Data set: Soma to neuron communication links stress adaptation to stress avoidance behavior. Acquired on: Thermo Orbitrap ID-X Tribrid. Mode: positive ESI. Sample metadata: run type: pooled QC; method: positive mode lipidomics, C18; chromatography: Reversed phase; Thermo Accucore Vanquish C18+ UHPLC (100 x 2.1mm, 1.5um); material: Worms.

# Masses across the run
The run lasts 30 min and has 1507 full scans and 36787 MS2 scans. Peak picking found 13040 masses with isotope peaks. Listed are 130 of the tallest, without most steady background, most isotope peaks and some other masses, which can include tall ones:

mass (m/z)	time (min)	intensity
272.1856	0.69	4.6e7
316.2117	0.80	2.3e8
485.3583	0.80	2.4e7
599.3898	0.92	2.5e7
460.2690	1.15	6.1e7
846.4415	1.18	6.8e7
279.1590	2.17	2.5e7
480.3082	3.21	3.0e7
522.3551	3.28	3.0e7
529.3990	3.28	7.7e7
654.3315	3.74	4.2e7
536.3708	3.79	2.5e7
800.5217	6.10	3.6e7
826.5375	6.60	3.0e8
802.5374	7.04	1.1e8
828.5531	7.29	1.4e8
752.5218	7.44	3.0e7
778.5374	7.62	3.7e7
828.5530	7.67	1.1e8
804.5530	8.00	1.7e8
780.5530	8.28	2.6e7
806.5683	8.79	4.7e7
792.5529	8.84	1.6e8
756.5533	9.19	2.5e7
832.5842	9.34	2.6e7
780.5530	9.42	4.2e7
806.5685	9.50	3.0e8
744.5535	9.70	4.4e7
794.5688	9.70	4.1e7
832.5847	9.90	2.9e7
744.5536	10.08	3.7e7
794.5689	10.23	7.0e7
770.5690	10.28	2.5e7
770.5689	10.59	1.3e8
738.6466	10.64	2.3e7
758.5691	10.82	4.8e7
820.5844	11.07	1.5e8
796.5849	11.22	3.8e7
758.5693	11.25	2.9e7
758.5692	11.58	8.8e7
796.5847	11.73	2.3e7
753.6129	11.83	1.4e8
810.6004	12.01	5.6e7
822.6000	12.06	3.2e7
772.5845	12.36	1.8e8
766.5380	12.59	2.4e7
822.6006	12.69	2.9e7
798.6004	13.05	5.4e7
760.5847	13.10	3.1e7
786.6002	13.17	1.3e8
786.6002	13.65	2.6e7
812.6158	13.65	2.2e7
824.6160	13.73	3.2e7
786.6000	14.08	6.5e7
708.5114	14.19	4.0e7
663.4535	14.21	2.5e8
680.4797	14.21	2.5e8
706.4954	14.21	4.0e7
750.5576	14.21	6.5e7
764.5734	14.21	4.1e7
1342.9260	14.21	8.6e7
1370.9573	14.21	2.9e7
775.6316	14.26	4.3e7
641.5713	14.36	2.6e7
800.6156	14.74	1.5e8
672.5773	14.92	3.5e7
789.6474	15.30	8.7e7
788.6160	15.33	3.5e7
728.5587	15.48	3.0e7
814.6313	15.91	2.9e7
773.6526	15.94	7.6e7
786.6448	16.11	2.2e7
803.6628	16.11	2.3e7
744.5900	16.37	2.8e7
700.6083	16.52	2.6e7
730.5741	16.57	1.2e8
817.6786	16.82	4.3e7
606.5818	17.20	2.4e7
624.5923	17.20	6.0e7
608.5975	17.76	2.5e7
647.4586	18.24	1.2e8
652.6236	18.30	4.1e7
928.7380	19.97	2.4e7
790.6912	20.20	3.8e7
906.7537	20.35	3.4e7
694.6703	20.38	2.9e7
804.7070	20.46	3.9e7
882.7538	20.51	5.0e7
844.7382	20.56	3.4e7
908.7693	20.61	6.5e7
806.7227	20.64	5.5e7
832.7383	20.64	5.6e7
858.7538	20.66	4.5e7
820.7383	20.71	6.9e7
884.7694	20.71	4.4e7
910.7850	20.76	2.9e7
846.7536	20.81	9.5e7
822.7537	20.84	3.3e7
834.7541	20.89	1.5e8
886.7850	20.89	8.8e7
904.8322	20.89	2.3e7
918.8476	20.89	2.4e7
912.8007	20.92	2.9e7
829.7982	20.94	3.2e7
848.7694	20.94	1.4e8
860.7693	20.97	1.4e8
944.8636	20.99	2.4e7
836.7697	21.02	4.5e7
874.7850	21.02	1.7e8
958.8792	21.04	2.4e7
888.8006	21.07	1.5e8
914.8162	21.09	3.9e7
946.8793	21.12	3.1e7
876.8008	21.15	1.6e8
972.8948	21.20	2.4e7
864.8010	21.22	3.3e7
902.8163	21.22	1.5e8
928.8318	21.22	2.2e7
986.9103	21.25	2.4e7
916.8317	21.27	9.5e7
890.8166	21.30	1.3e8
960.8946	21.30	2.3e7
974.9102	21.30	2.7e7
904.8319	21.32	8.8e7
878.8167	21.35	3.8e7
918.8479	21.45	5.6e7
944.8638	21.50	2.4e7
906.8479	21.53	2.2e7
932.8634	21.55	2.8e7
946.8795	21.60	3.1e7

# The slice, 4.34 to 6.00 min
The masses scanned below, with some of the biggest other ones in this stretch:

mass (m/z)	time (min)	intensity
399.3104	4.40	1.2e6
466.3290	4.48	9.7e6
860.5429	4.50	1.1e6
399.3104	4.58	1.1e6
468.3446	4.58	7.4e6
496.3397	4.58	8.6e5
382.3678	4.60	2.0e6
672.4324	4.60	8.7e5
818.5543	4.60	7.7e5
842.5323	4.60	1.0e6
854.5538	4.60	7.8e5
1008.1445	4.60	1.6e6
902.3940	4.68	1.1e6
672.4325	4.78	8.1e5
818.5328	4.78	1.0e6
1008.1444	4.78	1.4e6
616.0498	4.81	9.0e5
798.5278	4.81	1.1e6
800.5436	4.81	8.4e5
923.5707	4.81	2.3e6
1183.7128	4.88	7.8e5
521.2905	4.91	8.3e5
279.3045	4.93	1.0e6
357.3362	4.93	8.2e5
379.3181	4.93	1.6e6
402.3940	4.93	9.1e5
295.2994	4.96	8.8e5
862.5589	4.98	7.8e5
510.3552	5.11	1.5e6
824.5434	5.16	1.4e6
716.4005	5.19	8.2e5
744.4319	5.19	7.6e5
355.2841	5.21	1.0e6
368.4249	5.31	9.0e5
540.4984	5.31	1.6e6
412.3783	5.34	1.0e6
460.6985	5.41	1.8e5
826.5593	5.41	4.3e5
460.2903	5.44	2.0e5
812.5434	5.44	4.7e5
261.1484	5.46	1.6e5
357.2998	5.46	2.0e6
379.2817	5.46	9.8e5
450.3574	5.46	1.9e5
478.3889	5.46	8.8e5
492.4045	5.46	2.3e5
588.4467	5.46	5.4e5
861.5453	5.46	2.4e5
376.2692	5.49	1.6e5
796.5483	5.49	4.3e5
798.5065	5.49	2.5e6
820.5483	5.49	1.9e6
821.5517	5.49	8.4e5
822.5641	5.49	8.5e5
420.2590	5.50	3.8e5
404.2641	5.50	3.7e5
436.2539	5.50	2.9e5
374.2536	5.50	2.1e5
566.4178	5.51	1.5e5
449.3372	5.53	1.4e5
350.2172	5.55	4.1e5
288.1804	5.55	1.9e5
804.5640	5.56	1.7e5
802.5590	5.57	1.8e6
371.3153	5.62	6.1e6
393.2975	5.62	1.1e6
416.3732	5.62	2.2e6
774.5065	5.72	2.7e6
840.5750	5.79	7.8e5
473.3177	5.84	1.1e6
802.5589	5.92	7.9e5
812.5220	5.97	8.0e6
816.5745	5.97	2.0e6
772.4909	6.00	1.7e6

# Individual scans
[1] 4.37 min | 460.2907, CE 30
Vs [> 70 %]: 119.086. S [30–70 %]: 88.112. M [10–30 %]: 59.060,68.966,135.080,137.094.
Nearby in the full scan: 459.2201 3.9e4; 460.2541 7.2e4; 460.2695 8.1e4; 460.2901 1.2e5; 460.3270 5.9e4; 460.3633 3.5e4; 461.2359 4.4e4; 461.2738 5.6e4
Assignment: Fragments with one fitting formula: 135.080 C9H11O+, 119.086 C9H11+, 88.112 C5H14N+, 59.060 C2H7N2+. No formula scored well. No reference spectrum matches. The spectrum may be mixed.

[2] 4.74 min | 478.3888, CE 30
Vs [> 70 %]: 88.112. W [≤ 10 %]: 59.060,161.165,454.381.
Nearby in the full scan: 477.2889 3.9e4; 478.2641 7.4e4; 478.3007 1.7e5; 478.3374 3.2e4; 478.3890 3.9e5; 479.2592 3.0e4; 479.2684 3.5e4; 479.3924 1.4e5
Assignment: Best ion formula, uncertain: C29H52NO4+. Class: Steroids and steroid derivatives.
Peak formulas, by exact mass:
  88.112 C5H14N+

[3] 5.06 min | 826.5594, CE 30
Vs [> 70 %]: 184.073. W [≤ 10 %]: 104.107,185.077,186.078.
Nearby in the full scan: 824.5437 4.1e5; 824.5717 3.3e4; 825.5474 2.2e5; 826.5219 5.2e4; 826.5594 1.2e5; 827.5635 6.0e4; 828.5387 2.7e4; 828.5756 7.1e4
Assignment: Best ion formula, uncertain: C45H81NO10P+. Class: Glycerophospholipids.
Possible structures for C45H80NO10P [M+H]+ (probability):
  13% CCCCCCCCCCCCCCCCC(=O)OCC(COP(=O)([O-])OCC[N+](C)(C)C)OC(=O)CCCC=CCC1C=CC(=O)C1C=CC(O)CCCCC
  7% CCCCCCCCCCCCCCCCC(=O)OC(COC(=O)CCCC=CCC1C=CC(=O)C1C=CC(O)CCCCC)COP(=O)([O-])OCC[N+](C)(C)C
  80% not listed
Peak formulas, by exact mass:
  184.073 C5H15NO4P+

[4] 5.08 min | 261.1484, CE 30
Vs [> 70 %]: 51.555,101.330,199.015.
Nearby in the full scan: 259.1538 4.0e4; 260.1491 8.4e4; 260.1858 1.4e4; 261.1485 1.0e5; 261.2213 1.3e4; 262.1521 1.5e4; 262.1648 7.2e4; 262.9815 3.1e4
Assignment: Composition C16H21O3+; not identified further. This ion alone may not settle the call. Much of the strong signal is not assigned to this ion.

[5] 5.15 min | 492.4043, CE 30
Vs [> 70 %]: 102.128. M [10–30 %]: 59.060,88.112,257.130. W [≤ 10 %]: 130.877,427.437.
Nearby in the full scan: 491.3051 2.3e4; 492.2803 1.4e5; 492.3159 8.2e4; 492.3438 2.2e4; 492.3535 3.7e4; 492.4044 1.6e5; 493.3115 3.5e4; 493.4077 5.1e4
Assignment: Best ion formula, uncertain: C30H54NO4+. The spectrum may be mixed.
Peak formulas, by exact mass:
  88.112 C5H14N+
  102.128 C6H16N+

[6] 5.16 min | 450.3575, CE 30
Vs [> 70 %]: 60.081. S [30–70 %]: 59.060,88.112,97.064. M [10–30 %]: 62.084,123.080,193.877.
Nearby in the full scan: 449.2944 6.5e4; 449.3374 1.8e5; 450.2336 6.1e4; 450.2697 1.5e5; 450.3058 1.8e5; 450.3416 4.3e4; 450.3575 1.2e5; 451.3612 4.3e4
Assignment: Fragments with one fitting formula: 123.080 C8H11O+, 88.112 C5H14N+, 60.081 C3H10N+, 59.060 C2H7N2+. No formula scored well. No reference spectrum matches. The spectrum may be mixed.

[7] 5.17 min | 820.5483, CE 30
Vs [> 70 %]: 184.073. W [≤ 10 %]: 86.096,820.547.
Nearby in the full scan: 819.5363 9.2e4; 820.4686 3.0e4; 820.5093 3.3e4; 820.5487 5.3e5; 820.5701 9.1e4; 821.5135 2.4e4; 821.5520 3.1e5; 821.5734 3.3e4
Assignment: Probably PC 38:7;O, C46H78NO9P, as [M+H]+.
Peak formulas, by exact mass:
  86.096 C5H12N+
  184.073 C5H15NO4P+
  820.547 C46H79NO9P+ (precursor)

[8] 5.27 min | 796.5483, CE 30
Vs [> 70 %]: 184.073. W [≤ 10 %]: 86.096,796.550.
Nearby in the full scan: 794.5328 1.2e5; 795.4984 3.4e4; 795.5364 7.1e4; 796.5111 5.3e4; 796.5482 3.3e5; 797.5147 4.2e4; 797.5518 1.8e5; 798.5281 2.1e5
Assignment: Likely formula C44H78NO9P ([M+H]+, ion C44H79NO9P+). Class: Glycerophospholipids.
Peak formulas, by exact mass:
  86.096 C5H12N+
  184.073 C5H15NO4P+
  796.550 C44H79NO9P+ (precursor)

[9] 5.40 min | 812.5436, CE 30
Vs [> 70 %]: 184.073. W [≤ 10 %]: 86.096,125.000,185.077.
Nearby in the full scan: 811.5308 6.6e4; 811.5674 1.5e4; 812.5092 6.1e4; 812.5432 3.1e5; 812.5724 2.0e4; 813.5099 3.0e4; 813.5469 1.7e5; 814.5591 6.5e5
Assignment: Composition C44H79NO10P+; not identified further. Class: Glycerophospholipids.
Peak formulas, by exact mass:
  86.096 C5H12N+
  184.073 C5H15NO4P+

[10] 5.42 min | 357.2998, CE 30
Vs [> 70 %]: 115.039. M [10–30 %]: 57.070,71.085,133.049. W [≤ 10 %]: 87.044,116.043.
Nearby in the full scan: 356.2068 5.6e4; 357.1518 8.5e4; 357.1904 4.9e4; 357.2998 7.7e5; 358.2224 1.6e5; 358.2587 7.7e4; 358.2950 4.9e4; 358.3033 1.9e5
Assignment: Likely formula C21H40O4 ([M+H]+, ion C21H41O4+). Class: Fatty Acyls.
Possible structures for C21H40O4 [M+H]+ (probability):
  14% bis(2-ethylhexyl) pentanedioate, CCCCC(CC)COC(=O)CCCC(=O)OCC(CC)CCCC
  3% bis(2-ethylhexyl) 2-methylbutanedioate, CCCCC(CC)COC(=O)CC(C)C(=O)OCC(CC)CCCC
  83% not listed
Peak formulas, by exact mass:
  57.070 C4H9+
  71.085 C5H11+
  115.039 C5H7O3+
  133.049 C5H9O4+

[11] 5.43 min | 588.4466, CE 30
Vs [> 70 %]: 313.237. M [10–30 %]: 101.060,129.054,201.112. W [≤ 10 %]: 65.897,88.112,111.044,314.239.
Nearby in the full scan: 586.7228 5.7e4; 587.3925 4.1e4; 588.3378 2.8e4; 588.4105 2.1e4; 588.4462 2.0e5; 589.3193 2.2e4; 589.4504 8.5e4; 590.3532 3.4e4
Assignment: Composition C32H62NO8+; not identified further.
Peak formulas, by exact mass:
  101.060 C5H9O2+
  111.044 C6H7O2+
  129.054 C6H9O3+
  201.112 C10H17O4+
  313.237 C18H33O4+

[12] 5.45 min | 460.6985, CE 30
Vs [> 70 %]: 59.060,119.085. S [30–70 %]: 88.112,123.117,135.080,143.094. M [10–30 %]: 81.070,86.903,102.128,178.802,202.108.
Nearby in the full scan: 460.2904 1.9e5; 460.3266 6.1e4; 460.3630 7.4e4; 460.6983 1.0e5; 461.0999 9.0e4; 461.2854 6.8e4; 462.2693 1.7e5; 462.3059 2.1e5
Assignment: Fragments with one fitting formula: 135.080 C9H11O+, 123.117 C9H15+, 119.085 C9H11+, 102.128 C6H16N+, 88.112 C5H14N+, 81.070 C6H9+, 59.060 C2H7N2+. No formula scored well. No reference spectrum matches. The spectrum may be mixed.

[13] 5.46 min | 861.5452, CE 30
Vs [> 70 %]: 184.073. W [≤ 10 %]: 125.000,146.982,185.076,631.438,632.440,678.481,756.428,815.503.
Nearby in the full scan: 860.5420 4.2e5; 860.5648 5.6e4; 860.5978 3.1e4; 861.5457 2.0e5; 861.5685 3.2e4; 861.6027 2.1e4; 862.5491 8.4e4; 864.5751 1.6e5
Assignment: Best ion formula, uncertain: C48H79NO10P+. What was isolated is the M+1 isotope of that ion.

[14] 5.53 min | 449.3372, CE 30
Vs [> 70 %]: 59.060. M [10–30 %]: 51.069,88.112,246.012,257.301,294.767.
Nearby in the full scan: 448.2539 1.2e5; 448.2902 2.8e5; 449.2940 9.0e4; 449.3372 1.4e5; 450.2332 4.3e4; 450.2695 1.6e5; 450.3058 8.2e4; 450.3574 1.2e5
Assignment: Best ion formula, uncertain: C26H45N2O4+. A better scan would help confirm this. The spectrum may be mixed.
Peak formulas, by exact mass:
  59.060 C2H7N2+
  88.112 C5H14N+

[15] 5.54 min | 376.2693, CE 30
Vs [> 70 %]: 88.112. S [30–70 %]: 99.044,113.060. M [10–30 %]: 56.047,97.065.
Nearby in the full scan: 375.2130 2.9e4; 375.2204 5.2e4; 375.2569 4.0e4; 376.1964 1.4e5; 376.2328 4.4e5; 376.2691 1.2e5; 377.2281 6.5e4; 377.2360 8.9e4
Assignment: Composition C19H38NO6+; not identified further.
Peak formulas, by exact mass:
  88.112 C5H14N+
  97.065 C6H9O+
  99.044 C5H7O2+
  113.060 C6H9O2+

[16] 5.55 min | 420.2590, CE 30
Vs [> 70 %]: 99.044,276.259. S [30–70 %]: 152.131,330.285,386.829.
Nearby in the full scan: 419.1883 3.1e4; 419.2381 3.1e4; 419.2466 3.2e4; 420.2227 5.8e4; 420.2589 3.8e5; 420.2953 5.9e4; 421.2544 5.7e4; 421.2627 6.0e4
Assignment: Composition C20H38NO8+; not identified further. A better scan would help confirm this. Much of the strong signal is not assigned to this ion.

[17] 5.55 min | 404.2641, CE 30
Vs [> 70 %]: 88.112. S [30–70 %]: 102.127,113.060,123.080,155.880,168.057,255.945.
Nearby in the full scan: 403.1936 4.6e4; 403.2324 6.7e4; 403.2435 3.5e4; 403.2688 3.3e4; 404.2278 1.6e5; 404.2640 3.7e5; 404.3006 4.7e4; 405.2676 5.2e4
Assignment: Best ion formula, uncertain: C20H38NO7+. A better scan would help confirm this.
Peak formulas, by exact mass:
  88.112 C5H14N+
  102.127 C6H16N+
  113.060 C6H9O2+
  123.080 C8H11O+
  168.057 C12H8O+•

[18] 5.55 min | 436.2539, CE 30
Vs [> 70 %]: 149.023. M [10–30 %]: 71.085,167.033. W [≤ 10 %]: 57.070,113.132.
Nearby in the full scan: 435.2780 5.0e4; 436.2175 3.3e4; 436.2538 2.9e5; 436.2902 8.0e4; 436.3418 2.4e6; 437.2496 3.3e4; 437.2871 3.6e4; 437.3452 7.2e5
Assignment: Fragments with one fitting formula: 71.085 C5H11+, 57.070 C4H9+. No formula scored well. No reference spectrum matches. The spectrum may be mixed.

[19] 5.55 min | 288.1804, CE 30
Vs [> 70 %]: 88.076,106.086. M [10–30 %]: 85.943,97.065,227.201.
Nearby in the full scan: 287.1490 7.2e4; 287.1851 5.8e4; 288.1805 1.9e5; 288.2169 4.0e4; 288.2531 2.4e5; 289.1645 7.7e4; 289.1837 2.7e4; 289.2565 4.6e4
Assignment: Composition C14H26NO5+; not identified further. A better scan would help confirm this. The spectrum may be mixed.
Peak formulas, by exact mass:
  88.076 C4H10NO+
  97.065 C6H9O+
  106.086 C4H12NO2+

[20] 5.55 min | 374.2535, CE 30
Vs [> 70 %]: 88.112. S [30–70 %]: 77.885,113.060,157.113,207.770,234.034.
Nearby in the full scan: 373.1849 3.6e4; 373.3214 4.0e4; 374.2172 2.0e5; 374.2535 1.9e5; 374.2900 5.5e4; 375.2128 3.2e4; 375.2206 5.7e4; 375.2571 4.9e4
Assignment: Best ion formula, uncertain: C19H36NO6+. A better scan would help confirm this. Much of the strong signal is not assigned to this ion. The spectrum may be mixed.

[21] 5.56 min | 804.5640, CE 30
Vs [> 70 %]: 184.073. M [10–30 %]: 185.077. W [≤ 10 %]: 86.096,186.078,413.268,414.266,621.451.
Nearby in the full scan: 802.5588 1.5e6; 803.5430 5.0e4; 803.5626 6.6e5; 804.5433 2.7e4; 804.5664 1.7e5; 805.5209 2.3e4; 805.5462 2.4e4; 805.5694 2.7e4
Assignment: Best ion formula, uncertain: C43H81NO10P+. What was isolated is the M+2 isotope of that ion.

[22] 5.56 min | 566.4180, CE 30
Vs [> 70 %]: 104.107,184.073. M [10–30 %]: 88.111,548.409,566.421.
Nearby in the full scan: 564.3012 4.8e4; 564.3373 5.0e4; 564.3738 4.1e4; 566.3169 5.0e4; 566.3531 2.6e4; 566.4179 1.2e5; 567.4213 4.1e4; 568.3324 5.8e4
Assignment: Probably LPC 21:0, C29H60NO7P, as [M+H]+.
Peak formulas, by exact mass:
  88.111 C5H14N+
  104.107 C5H14NO+
  184.073 C5H15NO4P+
  566.421 C29H61NO7P+ (precursor)

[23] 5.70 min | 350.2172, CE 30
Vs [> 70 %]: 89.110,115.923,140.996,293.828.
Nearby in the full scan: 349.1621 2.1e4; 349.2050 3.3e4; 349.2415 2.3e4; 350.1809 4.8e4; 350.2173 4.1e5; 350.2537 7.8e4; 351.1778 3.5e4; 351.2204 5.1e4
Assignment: Best ion formula, uncertain: C16H32NO7+. This ion alone may not settle the call. Much of the strong signal is not assigned to this ion.

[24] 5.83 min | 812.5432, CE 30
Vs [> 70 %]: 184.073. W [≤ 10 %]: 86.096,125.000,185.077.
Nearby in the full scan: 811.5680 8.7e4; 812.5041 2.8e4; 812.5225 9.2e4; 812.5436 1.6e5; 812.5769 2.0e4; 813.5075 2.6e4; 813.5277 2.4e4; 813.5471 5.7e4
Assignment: Composition C44H79NO10P+; not identified further. Class: Glycerophospholipids.
Peak formulas, by exact mass:
  184.073 C5H15NO4P+

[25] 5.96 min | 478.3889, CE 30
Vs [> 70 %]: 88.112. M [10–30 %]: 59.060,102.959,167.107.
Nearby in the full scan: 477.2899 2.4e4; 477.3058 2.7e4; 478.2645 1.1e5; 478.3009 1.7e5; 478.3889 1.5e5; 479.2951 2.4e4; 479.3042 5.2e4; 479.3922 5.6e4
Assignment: Best ion formula, uncertain: C29H52NO4+. Class: Steroids and steroid derivatives. The spectrum may be mixed.
Peak formulas, by exact mass:
  88.112 C5H14N+
  167.107 C10H15O2+

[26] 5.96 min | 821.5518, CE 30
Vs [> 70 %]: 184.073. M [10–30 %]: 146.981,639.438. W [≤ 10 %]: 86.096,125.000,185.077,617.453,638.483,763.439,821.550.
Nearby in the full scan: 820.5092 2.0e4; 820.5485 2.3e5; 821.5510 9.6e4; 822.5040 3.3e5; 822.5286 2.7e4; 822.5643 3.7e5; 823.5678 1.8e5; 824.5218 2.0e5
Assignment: A weak lead: PC 38:7;O, C46H78NO9P, [M+H]+. What was isolated is the M+1 isotope of that ion.

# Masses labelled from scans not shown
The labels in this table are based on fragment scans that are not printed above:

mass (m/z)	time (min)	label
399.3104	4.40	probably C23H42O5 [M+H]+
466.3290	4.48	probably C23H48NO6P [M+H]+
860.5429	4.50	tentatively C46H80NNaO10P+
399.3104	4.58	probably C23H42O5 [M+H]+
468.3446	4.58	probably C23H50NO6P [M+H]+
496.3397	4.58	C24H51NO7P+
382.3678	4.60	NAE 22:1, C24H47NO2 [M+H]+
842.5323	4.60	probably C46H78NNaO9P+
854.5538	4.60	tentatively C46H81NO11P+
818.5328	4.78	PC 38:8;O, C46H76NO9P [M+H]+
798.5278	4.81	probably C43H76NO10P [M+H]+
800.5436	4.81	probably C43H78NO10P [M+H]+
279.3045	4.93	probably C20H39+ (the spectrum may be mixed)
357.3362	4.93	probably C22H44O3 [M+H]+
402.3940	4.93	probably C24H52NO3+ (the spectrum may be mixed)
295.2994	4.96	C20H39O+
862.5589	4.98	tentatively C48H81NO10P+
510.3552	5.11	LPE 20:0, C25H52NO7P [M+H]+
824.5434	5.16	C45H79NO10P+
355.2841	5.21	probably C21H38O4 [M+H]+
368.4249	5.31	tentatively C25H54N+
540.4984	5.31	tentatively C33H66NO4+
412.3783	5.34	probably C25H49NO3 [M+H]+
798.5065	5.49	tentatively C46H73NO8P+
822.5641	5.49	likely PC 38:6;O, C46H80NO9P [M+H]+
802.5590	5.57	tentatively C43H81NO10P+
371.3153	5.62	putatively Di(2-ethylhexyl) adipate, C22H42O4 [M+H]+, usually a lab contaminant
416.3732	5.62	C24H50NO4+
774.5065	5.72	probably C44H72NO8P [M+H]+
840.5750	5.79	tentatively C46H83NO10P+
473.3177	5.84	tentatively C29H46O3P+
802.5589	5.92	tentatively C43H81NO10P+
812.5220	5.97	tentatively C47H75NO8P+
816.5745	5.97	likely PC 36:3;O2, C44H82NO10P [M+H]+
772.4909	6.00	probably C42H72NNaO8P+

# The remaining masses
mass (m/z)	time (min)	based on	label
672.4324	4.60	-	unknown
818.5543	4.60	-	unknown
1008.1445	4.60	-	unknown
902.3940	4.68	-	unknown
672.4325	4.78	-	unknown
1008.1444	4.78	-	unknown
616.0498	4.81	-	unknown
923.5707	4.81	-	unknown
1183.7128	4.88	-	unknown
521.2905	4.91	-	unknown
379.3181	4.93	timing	probably [M+Na]+ of the molecule that gives 357.3362 (C22H44O3)
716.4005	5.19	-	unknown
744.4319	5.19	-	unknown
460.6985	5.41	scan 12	unknown
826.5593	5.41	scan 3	tentatively C45H81NO10P+
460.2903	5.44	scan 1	unknown
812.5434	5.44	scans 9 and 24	C44H79NO10P+
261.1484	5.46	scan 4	probably C16H21O3+ (the spectrum may be mixed)
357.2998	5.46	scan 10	probably C21H40O4 [M+H]+
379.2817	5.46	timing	probably [M+Na]+ of the molecule that gives 357.2998 (C21H40O4)
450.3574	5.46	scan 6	unknown
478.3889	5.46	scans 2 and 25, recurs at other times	tentatively C29H52NO4+ (perhaps background, or a peak's tail)
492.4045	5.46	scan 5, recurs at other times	tentatively C30H54NO4+ (the spectrum may be mixed) (perhaps background, or a peak's tail)
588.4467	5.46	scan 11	C32H62NO8+
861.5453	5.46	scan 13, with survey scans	probably an isotope peak of 860.5417
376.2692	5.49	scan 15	C19H38NO6+
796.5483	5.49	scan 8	probably C44H78NO9P [M+H]+
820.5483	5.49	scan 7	likely PC 38:7;O, C46H78NO9P [M+H]+
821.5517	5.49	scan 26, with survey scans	probably an isotope peak of 820.5483
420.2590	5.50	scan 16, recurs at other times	probably C20H38NO8+ (the spectrum may be mixed) (perhaps background, or a peak's tail)
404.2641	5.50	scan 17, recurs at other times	tentatively C20H38NO7+ (perhaps background, or a peak's tail)
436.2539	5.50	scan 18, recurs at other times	unknown (perhaps background, or a peak's tail)
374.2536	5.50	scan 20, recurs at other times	tentatively C19H36NO6+ (the spectrum may be mixed) (perhaps background, or a peak's tail)
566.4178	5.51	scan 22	likely LPC 21:0, C29H60NO7P [M+H]+
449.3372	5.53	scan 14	tentatively C26H45N2O4+ (the spectrum may be mixed)
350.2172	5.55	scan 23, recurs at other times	tentatively C16H32NO7+ (the spectrum may be mixed) (perhaps background, or a peak's tail)
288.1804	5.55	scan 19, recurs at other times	probably C14H26NO5+ (the spectrum may be mixed) (perhaps background, or a peak's tail)
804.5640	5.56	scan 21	perhaps an isotope peak of C43H81NO10P+
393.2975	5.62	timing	probably [M+Na]+ of the molecule that gives 371.3153 (putatively Di(2-ethylhexyl) adipate), usually a lab contaminant

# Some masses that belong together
- At 4.93 min, 2 masses probably come from one molecule, C22H44O3: 357.3362 [M+H]+ and 379.3181 [M+Na]+.
- At 5.46 min, 2 masses probably come from one molecule, C21H40O4: 357.2998 [M+H]+ and 379.2817 [M+Na]+.
- At 5.62 min, 2 masses probably come from one molecule, putatively Di(2-ethylhexyl) adipate (C22H42O4), usually a lab contaminant: 371.3153 [M+H]+ and 393.2975 [M+Na]+.